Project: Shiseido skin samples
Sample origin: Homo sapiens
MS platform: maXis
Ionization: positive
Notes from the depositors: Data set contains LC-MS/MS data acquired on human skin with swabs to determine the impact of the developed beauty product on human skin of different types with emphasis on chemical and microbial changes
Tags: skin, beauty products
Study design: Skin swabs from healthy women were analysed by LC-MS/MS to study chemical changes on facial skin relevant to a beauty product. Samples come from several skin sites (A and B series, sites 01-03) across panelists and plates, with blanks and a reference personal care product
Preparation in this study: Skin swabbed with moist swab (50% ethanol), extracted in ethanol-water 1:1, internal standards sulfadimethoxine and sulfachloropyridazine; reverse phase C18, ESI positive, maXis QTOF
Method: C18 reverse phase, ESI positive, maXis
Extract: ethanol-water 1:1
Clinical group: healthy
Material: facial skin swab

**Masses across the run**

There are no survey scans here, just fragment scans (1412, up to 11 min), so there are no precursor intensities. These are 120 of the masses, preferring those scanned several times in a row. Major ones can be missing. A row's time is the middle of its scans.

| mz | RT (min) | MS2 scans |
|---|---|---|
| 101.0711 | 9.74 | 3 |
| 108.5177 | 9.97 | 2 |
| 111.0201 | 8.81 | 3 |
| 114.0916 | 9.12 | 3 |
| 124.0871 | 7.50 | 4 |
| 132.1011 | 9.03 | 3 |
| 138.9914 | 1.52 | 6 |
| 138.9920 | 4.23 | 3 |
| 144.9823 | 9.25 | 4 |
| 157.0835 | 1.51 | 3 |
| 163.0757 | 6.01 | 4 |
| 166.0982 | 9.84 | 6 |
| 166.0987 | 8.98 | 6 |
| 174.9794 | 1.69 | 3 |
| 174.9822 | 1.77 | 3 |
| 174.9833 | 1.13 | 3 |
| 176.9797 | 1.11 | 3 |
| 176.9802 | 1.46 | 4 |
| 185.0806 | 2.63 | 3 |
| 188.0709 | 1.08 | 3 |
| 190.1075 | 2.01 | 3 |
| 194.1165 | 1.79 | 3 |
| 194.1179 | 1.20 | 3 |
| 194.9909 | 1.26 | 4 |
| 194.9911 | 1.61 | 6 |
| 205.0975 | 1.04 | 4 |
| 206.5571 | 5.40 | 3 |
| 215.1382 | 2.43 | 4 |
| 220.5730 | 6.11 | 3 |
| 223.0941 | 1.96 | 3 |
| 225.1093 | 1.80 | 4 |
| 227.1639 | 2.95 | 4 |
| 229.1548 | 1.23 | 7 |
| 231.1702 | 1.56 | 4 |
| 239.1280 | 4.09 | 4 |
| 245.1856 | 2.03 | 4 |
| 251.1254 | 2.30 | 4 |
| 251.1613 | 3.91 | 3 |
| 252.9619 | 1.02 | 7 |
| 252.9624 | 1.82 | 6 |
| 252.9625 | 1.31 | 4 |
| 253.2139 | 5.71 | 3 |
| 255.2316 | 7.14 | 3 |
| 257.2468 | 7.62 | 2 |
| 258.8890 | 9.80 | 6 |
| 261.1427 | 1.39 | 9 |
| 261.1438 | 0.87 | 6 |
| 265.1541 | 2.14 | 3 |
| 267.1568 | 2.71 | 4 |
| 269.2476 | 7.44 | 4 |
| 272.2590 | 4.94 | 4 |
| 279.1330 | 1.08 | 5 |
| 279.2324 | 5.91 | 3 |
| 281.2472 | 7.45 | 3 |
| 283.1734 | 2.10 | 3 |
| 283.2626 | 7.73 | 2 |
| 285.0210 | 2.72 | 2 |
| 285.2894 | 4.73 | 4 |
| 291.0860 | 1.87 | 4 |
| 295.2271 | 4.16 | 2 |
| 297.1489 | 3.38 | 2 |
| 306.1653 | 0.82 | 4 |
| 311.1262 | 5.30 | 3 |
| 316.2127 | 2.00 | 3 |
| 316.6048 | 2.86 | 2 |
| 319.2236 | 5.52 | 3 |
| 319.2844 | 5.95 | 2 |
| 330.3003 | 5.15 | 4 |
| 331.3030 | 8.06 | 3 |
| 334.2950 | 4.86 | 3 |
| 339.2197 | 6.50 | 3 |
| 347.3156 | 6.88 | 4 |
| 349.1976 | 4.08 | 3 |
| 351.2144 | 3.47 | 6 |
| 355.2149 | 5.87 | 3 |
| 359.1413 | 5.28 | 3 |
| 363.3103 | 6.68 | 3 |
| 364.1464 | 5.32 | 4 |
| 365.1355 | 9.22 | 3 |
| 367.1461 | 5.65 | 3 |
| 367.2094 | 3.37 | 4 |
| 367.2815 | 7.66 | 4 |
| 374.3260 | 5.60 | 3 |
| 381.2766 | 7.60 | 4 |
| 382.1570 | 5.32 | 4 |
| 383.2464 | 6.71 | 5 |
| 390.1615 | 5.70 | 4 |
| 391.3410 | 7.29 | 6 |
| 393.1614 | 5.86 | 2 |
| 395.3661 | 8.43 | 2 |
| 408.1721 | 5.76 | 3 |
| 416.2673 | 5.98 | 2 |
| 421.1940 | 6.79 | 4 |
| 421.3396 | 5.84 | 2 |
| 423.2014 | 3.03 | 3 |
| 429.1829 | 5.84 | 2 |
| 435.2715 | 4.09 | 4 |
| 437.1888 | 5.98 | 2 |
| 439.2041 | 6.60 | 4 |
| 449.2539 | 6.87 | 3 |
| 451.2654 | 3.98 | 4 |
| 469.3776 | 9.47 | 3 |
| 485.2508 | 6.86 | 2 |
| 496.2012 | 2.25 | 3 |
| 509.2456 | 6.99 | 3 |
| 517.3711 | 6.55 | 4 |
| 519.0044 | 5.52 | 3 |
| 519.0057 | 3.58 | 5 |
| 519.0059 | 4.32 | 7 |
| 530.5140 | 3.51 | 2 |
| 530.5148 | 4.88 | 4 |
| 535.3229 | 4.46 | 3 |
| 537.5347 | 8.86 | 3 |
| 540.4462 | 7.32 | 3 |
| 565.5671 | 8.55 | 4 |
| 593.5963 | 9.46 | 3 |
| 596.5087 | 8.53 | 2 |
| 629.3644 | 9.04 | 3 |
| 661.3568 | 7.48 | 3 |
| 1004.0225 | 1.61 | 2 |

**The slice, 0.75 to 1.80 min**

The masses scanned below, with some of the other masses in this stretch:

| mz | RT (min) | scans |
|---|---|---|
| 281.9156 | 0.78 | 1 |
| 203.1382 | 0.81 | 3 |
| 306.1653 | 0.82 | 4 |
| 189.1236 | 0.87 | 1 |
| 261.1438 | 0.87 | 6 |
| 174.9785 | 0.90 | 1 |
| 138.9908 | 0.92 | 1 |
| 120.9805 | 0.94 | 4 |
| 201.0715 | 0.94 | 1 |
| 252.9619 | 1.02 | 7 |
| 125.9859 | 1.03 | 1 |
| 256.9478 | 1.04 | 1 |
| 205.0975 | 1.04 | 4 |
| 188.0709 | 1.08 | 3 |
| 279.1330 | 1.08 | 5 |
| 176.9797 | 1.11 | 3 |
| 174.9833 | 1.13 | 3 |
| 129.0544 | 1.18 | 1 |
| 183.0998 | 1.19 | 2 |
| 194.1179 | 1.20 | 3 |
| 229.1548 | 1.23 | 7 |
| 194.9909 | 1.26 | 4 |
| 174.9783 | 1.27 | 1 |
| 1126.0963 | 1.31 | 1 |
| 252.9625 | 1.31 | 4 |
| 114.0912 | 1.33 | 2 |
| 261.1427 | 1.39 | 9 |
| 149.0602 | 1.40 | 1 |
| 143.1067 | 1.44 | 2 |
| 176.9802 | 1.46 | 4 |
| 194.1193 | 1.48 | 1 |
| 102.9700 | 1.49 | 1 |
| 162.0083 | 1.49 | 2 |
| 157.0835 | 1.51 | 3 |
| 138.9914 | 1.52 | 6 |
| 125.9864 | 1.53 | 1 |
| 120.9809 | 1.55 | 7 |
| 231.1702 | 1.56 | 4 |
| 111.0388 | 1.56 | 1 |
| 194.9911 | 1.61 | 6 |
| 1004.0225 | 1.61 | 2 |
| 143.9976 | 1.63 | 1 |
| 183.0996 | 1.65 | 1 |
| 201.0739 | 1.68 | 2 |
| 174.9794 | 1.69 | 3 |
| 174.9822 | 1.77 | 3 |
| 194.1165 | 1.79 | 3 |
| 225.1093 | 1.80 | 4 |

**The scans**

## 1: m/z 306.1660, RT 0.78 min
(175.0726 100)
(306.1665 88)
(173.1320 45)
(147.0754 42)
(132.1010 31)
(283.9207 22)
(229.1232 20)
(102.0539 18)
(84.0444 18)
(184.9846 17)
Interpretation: Ion formula C12H24N3O6+; adduct and structure open. This scan alone may not settle the call.

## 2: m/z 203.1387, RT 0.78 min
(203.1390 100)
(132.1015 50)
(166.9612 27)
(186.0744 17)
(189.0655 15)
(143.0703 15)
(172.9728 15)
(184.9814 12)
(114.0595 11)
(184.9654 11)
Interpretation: Best ion formula, uncertain: C9H19N2O3+.

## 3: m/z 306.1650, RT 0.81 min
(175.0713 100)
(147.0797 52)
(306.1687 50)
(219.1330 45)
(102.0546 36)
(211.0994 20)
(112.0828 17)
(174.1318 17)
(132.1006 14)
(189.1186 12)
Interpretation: Likely formula C12H23N3O6 ([M+H]+, ion C12H24N3O6+). This scan alone may not settle the call.
Peak formulas, by exact mass:
  102.0546 C4H8NO2+
  132.1006 C6H14NO2+
  147.0797 C10H11O+
  175.0713 C6H11N2O4+
  219.1330 C9H19N2O4+ (loss of C3H5NO2)
  306.1687 precursor

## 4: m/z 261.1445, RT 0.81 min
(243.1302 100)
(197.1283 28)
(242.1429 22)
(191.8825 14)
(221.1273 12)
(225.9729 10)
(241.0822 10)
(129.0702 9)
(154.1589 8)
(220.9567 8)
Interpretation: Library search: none. No confident formula. Mass differences fit CH2O2 + H2O to 197.1283. Fragments with one fitting formula: 154.1589 C10H20N+.

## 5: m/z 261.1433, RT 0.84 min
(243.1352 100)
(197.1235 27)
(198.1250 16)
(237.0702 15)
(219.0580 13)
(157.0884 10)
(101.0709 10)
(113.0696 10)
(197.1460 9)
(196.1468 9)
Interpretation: Tentatively gamma-Glutamylleucine, CC(C)CC(NC(=O)CCC(N)C(=O)O)C(=O)O or a related isomer (C11H20N2O5, [M+H]+). This scan alone may not settle the call.
Possible structures for C11H20N2O5 [M+H]+ (probability):
  gamma-Glutamylleucine, CC(C)CC(NC(=O)CCC(N)C(=O)O)C(=O)O: 38%
  other: 62%
Peak formulas, by exact mass:
  101.0709 C4H9N2O+
  113.0696 C5H9N2O+
  243.1352 C11H19N2O4+ (loss of H2O)

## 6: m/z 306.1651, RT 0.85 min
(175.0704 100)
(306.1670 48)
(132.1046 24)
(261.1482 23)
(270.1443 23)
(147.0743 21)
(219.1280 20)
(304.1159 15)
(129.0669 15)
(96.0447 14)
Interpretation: Likely formula C12H23N3O6 ([M+H]+, ion C12H24N3O6+). This scan alone may not settle the call.
Peak formulas, by exact mass:
  96.0447 C5H6NO+
  129.0669 C5H9N2O2+
  175.0704 C6H11N2O4+
  270.1443 C12H20N3O4+ (loss of 2 H2O)
  306.1670 precursor

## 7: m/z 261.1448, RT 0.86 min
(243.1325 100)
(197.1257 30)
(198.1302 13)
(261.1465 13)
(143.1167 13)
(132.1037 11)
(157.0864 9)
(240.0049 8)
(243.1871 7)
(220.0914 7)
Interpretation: Likely formula C11H20N2O5 ([M+H]+, ion C11H21N2O5+). This scan alone may not settle the call.
Possible structures for C11H20N2O5 [M+H]+ (probability):
  gamma-Glutamylleucine, CC(C)CC(NC(=O)CCC(N)C(=O)O)C(=O)O: 26%
  other: 74%
Peak formulas, by exact mass:
  132.1037 C6H14NO2+
  143.1167 C7H15N2O+
  157.0864 C8H13O3+
  243.1325 C11H19N2O4+ (loss of H2O)
  261.1465 precursor

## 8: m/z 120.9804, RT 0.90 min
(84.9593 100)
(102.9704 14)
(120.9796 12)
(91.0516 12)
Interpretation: Likely inorganic or metal-containing ion. This scan alone may not settle the call.

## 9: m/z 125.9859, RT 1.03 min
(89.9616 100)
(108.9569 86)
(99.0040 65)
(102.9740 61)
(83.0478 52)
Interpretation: Likely inorganic or metal-containing ion. This scan alone may not settle the call.

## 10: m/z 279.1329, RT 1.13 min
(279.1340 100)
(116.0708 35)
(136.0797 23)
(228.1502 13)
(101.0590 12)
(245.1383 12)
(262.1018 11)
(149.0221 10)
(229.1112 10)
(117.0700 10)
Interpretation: Tentatively tyrosyl-proline, NC(Cc1ccc(O)cc1)C(=O)N1CCCC1C(=O)O or a related isomer (C14H18N2O4, [M+H]+).

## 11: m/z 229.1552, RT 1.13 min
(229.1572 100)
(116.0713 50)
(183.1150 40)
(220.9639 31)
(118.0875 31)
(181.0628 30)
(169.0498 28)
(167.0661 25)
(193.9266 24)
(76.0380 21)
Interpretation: Ion formula C11H21N2O3+; adduct and structure open. This scan alone may not settle the call.

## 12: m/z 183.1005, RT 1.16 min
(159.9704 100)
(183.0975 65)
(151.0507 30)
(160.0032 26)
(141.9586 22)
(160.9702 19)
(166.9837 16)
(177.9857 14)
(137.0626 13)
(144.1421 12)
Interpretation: Likely inorganic or metal-containing ion. This scan alone may not settle the call.

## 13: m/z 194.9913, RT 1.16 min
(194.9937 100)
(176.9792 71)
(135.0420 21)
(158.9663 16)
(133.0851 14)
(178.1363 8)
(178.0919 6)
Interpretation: Likely inorganic or metal-containing ion.

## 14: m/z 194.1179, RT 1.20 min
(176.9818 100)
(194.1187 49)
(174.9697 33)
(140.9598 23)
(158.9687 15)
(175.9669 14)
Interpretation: Best ion formula, uncertain: C11H16NO2+. Much of the strong signal is not assigned to this ion.

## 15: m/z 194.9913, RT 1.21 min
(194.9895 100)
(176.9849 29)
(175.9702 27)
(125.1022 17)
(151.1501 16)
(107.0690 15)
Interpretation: Ion formula C6H4NaO6+; adduct and structure open. This scan alone may not settle the call.

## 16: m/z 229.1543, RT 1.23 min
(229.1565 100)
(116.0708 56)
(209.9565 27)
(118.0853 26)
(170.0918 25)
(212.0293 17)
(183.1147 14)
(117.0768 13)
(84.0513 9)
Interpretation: Likely formula C11H20N2O3 ([M+H]+, ion C11H21N2O3+). This scan alone may not settle the call.
Peak formulas, by exact mass:
  116.0708 C5H10NO2+
  118.0853 C5H12NO2+
  183.1147 C9H15N2O2+ (loss of C2H6O)
  229.1565 precursor

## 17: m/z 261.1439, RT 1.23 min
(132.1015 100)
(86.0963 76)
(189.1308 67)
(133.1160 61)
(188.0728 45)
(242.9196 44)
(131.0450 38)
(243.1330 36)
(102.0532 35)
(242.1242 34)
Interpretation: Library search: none. No confident formula. Mass differences fit H2O to 243.1330, C5H7NO3 to 132.1015. Fragments with one fitting formula: 102.0532 C4H8NO2+, 86.0963 C5H12N+.

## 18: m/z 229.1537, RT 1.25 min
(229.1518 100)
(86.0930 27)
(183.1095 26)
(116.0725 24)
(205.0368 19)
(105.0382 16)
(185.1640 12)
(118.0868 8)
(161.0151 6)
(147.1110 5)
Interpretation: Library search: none. No confident formula. Mass differences fit CO2 to 185.1640. Fragments with one fitting formula: 118.0868 C5H12NO2+.

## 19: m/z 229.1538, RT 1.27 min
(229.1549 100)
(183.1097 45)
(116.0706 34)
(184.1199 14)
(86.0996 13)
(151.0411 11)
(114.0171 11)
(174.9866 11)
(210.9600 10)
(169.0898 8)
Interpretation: Ion formula C11H21N2O3+; adduct and structure open. This scan alone may not settle the call.

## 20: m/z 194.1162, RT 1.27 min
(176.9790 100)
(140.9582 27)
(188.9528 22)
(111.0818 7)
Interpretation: Best ion formula, uncertain: C11H16NO2+. This scan alone may not settle the call. Much of the strong signal is not assigned to this ion.

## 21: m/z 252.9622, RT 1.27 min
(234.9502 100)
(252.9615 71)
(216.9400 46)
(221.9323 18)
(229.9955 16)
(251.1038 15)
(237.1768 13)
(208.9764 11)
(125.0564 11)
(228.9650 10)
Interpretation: Likely inorganic or metal-containing ion. This scan alone may not settle the call.

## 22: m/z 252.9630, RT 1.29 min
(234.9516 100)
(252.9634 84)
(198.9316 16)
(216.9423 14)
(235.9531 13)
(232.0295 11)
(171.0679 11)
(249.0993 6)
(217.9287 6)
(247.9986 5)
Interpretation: Likely inorganic or metal-containing ion.

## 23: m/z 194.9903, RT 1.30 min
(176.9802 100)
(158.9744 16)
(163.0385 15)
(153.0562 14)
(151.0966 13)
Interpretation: Likely formula C6H4O6 ([M+Na]+, ion C6H4NaO6+). This scan alone may not settle the call.
Possible structures for C6H4O6 [M+Na]+ (probability):
  Tetrahydroxyquinone, O=C1C(O)=C(O)C(=O)C(O)=C1O: 18%
  4-hydroxyfuran-2,3-dicarboxylic acid, O=C(O)c1occ(O)c1C(=O)O: 6%
  4,5-dihydroxy-6-oxopyran-3-carboxylic acid, O=C(O)c1coc(=O)c(O)c1O: 4%
  3-hydroxyfuran-2,4-dicarboxylic acid, O=C(O)c1coc(C(=O)O)c1O (in silico): 3%
  other: 69%

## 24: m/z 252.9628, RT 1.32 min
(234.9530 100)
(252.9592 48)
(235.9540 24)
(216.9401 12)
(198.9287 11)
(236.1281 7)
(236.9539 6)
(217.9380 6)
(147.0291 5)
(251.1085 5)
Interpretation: Likely inorganic or metal-containing ion.

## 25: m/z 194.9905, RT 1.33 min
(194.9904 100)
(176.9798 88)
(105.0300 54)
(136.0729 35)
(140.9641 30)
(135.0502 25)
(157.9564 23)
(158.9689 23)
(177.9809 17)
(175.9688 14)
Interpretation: Best ion formula, uncertain: C6H4NaO6+.

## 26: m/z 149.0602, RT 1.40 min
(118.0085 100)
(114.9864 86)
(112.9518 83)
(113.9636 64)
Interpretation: Best ion formula, uncertain: C9H9O2+. Much of the strong signal is not assigned to this ion.

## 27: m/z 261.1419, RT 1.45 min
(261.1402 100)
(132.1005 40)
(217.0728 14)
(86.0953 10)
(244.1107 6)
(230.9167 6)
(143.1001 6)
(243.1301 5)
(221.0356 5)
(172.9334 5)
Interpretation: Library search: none. No confident formula. Mass differences fit H2O to 243.1301, C5H7NO3 to 132.1005. Fragments with one fitting formula: 86.0953 C5H12N+.

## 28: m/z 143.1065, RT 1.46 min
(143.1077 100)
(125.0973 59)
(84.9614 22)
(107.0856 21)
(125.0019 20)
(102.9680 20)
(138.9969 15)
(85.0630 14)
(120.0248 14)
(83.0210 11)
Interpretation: Likely formula C8H14O2 ([M+H]+, ion C8H15O2+).

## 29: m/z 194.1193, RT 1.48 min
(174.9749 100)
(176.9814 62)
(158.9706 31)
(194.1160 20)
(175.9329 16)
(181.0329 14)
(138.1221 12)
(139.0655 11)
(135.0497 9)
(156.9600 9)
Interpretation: Best ion formula, uncertain: C11H16NO2+. This scan alone may not settle the call. Much of the strong signal is not assigned to this ion.

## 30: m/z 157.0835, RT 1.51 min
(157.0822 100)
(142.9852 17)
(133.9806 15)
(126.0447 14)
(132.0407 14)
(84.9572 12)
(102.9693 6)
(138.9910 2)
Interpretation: Best ion formula, uncertain: C6H14NaO3+. This scan alone may not settle the call.

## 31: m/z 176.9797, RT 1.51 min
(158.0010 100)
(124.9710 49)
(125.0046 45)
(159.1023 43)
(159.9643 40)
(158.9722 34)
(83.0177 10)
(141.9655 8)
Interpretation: Likely inorganic or metal-containing ion. This scan alone may not settle the call.

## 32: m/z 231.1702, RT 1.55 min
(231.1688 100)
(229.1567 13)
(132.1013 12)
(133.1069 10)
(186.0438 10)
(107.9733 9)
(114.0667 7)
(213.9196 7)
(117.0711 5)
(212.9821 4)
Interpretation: Best ion formula, uncertain: C11H23N2O3+. This scan alone may not settle the call.

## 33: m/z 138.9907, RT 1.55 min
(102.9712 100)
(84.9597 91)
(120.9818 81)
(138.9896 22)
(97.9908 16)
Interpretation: Likely calcium adduct ion: CaCH7O5+.

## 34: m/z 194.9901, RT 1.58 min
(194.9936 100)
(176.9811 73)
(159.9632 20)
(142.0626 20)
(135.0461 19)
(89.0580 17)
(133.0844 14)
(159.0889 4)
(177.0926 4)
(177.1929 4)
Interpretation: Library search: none. No confident formula. Mass differences fit H2O to 176.9811.

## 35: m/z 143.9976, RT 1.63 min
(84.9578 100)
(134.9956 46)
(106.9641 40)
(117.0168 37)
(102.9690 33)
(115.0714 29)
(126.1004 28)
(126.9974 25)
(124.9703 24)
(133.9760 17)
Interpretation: Likely inorganic or metal-containing ion. This scan alone may not settle the call.

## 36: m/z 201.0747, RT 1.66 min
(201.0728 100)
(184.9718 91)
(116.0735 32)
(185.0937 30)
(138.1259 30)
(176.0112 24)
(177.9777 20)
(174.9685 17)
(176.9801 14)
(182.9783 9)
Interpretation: Likely inorganic or metal-containing ion. This scan alone may not settle the call.

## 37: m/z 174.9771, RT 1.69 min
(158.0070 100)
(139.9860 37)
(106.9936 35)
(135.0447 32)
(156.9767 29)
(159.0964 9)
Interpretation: Likely inorganic or metal-containing ion. This scan alone may not settle the call.

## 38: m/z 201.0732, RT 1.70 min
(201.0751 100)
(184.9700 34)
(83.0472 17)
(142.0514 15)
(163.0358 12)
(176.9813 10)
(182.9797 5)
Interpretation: Likely inorganic or metal-containing ion. This scan alone may not settle the call.

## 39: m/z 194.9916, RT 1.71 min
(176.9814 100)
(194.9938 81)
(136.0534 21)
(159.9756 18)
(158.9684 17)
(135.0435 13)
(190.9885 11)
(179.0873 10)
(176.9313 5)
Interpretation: Likely inorganic or metal-containing ion.

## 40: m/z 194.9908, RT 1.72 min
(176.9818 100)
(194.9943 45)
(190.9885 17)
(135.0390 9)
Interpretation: Likely inorganic or metal-containing ion.

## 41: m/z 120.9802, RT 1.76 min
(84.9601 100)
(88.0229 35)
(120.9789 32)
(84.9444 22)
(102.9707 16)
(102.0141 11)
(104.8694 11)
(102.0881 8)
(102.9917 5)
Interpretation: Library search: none. No confident formula. Mass differences fit H2O to 102.9707, 2 H2O to 84.9601.

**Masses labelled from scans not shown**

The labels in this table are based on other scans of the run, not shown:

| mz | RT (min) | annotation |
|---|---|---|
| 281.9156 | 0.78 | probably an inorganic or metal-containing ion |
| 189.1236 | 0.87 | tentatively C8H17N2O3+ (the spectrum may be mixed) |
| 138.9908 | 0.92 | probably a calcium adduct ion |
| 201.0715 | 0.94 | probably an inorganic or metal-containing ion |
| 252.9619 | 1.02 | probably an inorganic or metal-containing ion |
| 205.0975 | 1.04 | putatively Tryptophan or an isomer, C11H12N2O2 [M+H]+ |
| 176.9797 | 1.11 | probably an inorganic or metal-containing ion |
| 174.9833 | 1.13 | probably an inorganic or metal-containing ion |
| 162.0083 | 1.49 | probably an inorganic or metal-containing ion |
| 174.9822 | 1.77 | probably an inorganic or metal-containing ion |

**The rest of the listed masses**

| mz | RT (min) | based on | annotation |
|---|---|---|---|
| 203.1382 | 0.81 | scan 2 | tentatively C9H19N2O3+ |
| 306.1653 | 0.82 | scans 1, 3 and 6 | probably C12H23N3O6 [M+H]+ |
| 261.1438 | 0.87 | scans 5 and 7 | tentatively gamma-Glutamylleucine or an isomer, C11H20N2O5 [M+H]+ |
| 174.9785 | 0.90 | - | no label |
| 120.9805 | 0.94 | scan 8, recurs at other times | probably an inorganic or metal-containing ion (perhaps background, or a peak's tail) |
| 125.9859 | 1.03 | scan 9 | probably an inorganic or metal-containing ion |
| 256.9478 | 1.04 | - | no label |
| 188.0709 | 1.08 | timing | probably [M+H-NH3]+ of the molecule that gives 205.0975 (putatively Tryptophan or an isomer) |
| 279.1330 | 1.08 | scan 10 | tentatively tyrosyl-proline or an isomer, C14H18N2O4 [M+H]+ |
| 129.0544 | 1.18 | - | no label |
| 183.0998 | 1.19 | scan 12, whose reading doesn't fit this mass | no label |
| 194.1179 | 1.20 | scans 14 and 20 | tentatively C11H16NO2+ (the spectrum may be mixed) |
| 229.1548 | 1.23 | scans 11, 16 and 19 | probably C11H20N2O3 [M+H]+ |
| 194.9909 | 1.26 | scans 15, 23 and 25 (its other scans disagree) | probably C6H4O6 [M+Na]+ |
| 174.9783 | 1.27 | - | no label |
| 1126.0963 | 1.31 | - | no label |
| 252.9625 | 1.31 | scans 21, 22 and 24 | probably an inorganic or metal-containing ion |
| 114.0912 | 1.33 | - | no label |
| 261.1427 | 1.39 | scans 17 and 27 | no label |
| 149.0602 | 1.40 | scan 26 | tentatively C9H9O2+ (the spectrum may be mixed) |
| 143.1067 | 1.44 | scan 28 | probably C8H14O2 [M+H]+ |
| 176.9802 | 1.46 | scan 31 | probably an inorganic or metal-containing ion |
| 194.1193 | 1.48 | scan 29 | tentatively C11H16NO2+ (the spectrum may be mixed) |
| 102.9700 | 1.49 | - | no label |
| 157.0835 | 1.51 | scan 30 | tentatively C6H14NaO3+ |
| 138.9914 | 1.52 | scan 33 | probably a calcium adduct ion |
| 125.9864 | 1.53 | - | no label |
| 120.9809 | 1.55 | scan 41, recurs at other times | no label (perhaps background, or a peak's tail) |
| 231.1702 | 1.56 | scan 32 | tentatively C11H23N2O3+ |
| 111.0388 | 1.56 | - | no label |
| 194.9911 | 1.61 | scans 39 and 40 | probably an inorganic or metal-containing ion |
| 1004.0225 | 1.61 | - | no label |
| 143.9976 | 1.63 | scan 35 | probably an inorganic or metal-containing ion |
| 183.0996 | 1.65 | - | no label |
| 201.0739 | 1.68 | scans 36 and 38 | probably an inorganic or metal-containing ion |
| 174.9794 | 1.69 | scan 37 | probably an inorganic or metal-containing ion |
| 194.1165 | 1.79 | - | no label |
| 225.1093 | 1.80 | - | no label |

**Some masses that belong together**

- At 1.04 min, 2 masses probably come from one molecule, putatively Tryptophan or an isomer (C11H12N2O2): 205.0975 [M+H]+ and 188.0709 [M+H-NH3]+.